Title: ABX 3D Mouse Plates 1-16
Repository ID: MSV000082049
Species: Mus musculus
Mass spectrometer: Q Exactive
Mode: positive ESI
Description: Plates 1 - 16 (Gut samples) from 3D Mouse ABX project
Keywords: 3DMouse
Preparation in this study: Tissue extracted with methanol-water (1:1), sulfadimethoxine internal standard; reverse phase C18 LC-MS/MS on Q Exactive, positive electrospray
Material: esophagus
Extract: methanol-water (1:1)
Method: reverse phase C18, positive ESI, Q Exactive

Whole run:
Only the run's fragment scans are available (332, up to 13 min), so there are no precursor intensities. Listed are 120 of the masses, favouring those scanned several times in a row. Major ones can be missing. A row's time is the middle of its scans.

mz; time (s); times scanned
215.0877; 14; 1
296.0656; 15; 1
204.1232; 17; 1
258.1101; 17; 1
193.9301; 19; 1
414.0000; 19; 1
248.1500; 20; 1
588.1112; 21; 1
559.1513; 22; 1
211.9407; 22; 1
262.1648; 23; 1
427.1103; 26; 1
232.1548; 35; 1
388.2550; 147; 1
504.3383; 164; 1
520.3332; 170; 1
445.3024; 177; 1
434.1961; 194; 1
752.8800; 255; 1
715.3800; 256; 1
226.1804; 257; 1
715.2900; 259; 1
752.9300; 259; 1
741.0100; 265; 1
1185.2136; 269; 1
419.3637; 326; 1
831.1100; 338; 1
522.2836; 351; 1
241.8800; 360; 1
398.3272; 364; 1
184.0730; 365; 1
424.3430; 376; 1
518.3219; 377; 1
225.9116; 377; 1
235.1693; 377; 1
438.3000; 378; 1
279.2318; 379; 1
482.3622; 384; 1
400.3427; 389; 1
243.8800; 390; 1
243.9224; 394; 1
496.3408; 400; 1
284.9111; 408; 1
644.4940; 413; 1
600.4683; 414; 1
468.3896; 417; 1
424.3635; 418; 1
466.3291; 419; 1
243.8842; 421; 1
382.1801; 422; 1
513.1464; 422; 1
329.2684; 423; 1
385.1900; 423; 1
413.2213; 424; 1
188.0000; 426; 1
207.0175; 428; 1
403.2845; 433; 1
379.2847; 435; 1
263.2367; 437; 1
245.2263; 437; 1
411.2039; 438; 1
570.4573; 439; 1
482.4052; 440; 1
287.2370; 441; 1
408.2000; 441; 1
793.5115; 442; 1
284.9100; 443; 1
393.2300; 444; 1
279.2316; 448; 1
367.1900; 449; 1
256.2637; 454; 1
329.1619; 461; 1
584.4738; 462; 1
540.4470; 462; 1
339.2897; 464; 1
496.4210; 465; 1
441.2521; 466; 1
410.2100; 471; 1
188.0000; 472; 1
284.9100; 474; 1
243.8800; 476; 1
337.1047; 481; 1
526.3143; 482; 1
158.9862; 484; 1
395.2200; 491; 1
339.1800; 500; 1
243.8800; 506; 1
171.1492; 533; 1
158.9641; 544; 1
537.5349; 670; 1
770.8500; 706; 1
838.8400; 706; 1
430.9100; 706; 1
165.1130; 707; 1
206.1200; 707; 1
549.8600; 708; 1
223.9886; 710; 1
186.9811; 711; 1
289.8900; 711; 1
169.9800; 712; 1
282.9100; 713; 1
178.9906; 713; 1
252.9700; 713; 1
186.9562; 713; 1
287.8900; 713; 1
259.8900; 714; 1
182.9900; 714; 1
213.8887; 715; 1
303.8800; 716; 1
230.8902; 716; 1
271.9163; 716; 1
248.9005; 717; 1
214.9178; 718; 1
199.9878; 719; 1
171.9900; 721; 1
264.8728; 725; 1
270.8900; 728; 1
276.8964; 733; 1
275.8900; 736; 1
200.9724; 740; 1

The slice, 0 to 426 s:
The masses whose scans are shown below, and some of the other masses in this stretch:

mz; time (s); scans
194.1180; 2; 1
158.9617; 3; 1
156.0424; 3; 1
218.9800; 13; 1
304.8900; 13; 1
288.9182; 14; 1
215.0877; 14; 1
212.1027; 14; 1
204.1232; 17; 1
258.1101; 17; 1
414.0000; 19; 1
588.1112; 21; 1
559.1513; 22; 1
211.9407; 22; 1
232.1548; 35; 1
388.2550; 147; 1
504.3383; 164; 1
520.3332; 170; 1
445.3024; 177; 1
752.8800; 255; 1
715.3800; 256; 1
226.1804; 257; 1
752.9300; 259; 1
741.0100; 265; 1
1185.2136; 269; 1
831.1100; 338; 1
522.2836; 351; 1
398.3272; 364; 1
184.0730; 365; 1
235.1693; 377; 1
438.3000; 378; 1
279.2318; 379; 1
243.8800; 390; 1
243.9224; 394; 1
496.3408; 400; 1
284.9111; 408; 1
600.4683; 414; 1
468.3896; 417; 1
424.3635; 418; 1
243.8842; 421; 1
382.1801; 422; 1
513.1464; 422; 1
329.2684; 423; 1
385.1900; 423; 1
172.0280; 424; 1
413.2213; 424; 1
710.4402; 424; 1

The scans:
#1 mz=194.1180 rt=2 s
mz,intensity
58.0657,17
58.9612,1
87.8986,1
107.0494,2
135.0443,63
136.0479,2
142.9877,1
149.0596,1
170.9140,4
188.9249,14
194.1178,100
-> Neutral losses: C3H9N to 135.0443. [M]+ of C11H16NO2; a weak lead is (4-carboxyphenyl)methyl-trimethylazanium, C[N+](C)(C)Cc1ccc(C(=O)O)cc1 or something close to it.
Possible structures for C11H16NO2 [M]+ (probability):
- (4-carboxyphenyl)methyl-trimethylazanium, C[N+](C)(C)Cc1ccc(C(=O)O)cc1: 0.39
- (3-carboxyphenyl)methyl-trimethylazanium, C[N+](C)(C)Cc1cccc(C(=O)O)c1: 0.03
- not listed: 0.58

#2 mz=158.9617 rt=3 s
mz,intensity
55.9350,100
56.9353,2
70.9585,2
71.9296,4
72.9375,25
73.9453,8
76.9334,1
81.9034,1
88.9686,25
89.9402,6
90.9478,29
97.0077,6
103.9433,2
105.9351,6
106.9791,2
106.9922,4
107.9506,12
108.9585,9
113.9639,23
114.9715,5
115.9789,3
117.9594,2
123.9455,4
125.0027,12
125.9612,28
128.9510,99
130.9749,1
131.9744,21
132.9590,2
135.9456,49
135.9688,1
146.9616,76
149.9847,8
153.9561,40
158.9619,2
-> Likely salt cluster ion.

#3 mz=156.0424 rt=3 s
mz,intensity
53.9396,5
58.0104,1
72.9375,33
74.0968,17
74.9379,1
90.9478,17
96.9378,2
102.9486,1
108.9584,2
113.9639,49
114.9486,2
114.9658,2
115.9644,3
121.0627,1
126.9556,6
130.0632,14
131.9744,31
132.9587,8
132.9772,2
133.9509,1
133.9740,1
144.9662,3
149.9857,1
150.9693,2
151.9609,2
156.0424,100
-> Likely inorganic or metal-containing ion. This scan alone may not settle the call.

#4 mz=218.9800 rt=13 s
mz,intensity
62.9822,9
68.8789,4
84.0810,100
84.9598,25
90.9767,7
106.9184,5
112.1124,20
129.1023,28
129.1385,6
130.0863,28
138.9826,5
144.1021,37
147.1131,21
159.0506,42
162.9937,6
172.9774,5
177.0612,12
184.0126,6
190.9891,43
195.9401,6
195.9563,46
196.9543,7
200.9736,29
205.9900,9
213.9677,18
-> Likely inorganic or metal-containing ion. This scan alone may not settle the call.

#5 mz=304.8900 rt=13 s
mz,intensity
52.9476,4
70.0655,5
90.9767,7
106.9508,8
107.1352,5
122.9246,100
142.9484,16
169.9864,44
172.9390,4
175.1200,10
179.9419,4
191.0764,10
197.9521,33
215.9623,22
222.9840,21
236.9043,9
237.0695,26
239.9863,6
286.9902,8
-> Likely inorganic or metal-containing ion.

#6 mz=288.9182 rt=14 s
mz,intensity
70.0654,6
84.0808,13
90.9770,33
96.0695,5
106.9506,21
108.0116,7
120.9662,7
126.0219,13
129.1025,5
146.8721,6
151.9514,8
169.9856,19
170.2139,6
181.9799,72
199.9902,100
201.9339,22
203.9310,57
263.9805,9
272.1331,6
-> Likely inorganic or metal-containing ion.

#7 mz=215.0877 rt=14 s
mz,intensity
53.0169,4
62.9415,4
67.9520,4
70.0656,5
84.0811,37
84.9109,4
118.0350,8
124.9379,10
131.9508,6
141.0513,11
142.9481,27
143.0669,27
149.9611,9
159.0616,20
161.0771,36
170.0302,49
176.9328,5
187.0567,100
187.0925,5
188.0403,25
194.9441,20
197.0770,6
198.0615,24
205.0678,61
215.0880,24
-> Neutral losses: NH3 to 198.0615, C2H4 to 187.0567, C2H7N to 170.0302. No confident formula. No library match.

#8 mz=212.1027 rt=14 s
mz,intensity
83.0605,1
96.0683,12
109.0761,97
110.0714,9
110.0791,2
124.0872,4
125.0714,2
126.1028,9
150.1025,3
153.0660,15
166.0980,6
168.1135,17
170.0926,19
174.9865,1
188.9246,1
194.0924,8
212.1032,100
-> Neutral losses: C2H2O to 170.0926, CO2 to 168.1135. Likely N-Acetyl-3-methylhistidine, CC(=O)NC(Cc1cncn1C)C(=O)O (C9H13N3O3, [M+H]+).
Possible structures for C9H13N3O3 [M+H]+ (probability):
- N-Acetyl-3-methylhistidine, CC(=O)NC(Cc1cncn1C)C(=O)O: 0.71
- N-Acetyl-1-methyl-histidine, CC(=O)NC(Cc1cn(C)cn1)C(=O)O: 0.07
- not listed: 0.22

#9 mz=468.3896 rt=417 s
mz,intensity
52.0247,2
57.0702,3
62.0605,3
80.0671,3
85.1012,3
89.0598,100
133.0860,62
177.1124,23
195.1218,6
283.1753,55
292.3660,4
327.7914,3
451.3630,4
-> Likely formula C24H50O7 ([M+NH4]+, ion C24H54NO7+).
Possible structures for C24H50O7 [M+NH4]+ (probability):
- Hexaethylene glycol monododecyl ether, CCCCCCCCCCCCOCCOCCOCCOCCOCCOCCO: 0.38
- CCCCCCCCCCC(C)OCCOCCOCCOCCOCCOCCO (in silico): 0.05
- not listed: 0.57

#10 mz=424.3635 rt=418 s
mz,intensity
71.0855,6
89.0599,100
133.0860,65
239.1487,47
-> [M+NH4]+ of C22H46O6; a weak lead is Laureth-5, CCCCCCCCCCCCOCCOCCOCCOCCOCCO or something close to it. Class: Organooxygen compounds.

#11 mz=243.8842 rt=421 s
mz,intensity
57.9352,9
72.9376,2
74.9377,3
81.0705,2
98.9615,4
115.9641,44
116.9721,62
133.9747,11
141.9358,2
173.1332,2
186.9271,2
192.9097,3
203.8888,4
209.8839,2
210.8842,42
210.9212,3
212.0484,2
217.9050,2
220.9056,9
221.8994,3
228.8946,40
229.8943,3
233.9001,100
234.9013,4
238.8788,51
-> Likely inorganic or metal-containing ion.

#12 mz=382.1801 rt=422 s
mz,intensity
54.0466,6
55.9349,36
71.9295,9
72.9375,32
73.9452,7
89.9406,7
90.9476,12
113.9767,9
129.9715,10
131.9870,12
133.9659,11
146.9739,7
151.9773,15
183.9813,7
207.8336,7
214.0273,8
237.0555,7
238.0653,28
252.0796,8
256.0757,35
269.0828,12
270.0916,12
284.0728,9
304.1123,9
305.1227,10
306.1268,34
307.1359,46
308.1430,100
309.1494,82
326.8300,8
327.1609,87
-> Reads as iron adduct ion (FeC16H37NO3Cl+).

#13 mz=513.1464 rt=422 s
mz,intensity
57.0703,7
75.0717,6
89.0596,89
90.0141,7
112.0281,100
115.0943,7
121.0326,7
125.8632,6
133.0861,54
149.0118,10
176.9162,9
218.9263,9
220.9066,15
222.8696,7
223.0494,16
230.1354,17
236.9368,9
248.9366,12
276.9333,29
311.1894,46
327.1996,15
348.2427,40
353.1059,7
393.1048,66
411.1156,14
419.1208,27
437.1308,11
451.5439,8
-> Small ions: 133.0861 C6H13O3+, 89.0596 C4H9O2+, 57.0703 C4H9+. Possible markers: 133.0861 (polyethylene glycol unit), 89.0596 (polyethylene glycol unit). No confident formula. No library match.

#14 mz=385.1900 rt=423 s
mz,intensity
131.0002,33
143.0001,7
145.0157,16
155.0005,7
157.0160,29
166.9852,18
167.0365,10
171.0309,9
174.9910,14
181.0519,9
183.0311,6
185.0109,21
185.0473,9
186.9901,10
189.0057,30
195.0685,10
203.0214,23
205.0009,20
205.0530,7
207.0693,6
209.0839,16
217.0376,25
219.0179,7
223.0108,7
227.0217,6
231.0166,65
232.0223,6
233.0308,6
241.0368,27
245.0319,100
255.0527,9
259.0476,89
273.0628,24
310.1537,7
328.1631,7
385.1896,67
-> Likely metal adduct ion.

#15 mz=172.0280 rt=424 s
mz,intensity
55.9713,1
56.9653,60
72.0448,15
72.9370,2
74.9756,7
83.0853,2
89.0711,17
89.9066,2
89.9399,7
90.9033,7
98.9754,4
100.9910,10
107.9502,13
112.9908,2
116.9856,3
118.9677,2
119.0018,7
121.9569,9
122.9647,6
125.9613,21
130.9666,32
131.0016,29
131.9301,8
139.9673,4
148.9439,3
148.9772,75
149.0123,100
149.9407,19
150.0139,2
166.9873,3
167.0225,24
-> Reads as calcium adduct ion (CaC6H9N2Na+).

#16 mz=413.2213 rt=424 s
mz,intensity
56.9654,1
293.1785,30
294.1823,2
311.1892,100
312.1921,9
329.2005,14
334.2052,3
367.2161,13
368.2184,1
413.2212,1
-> Neutral losses: CH2O2 to 367.2161. Ranked ion formulas (unconfirmed): C19H33N4O4S+, score 0.20. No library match.

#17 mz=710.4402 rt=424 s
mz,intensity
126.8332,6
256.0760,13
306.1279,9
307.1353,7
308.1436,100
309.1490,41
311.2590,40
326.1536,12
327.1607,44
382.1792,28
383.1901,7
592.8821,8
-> Ranked ion formulas (unconfirmed): C38H65NO9P+, score 0.27. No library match.

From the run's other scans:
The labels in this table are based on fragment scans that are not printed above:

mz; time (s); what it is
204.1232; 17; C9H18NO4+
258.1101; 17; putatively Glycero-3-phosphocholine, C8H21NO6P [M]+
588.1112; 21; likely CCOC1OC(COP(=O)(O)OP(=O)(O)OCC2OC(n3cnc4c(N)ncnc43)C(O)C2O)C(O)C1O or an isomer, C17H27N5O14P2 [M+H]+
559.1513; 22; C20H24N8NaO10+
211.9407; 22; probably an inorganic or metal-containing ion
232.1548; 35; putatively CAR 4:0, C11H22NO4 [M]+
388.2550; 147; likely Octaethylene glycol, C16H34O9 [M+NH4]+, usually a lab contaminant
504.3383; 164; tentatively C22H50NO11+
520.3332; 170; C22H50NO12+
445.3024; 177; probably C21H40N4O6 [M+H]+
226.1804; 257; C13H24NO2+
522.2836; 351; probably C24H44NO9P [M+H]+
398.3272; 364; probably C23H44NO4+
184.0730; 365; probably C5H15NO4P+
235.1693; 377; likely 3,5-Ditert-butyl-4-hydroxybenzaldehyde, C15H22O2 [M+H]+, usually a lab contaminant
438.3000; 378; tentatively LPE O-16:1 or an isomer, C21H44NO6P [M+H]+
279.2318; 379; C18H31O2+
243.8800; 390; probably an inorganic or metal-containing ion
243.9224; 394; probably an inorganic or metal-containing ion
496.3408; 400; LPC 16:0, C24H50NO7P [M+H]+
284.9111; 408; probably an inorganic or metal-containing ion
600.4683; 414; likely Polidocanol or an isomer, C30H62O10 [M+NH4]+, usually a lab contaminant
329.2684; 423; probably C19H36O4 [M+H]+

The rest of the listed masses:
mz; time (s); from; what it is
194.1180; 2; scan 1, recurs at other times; tentatively (4-carboxyphenyl)methyl-trimethylazanium or an isomer, C11H16NO2 [M]+, usually a lab contaminant (perhaps background, or a peak's tail)
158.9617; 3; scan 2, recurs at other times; probably a salt cluster ion (perhaps background, or a peak's tail)
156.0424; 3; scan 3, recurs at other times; probably an inorganic or metal-containing ion (perhaps background, or a peak's tail)
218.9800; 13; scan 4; probably an inorganic or metal-containing ion
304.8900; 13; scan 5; probably an inorganic or metal-containing ion
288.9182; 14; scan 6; probably an inorganic or metal-containing ion
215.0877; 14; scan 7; unknown
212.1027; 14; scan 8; likely N-Acetyl-3-methylhistidine, C9H13N3O3 [M+H]+
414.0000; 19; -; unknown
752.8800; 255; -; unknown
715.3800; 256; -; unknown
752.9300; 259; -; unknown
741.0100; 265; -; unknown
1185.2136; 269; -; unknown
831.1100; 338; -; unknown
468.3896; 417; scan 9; probably C24H50O7 [M+NH4]+, in a PEG-type series, so probably a contaminant
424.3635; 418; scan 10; tentatively Laureth-5 or an isomer, C22H46O6 [M+NH4]+, usually a lab contaminant
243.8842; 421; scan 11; probably an inorganic or metal-containing ion
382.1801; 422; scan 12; probably an iron adduct ion
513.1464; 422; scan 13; unknown
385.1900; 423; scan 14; probably a metal adduct ion
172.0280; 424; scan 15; probably a calcium adduct ion
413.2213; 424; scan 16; unknown
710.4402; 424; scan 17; unknown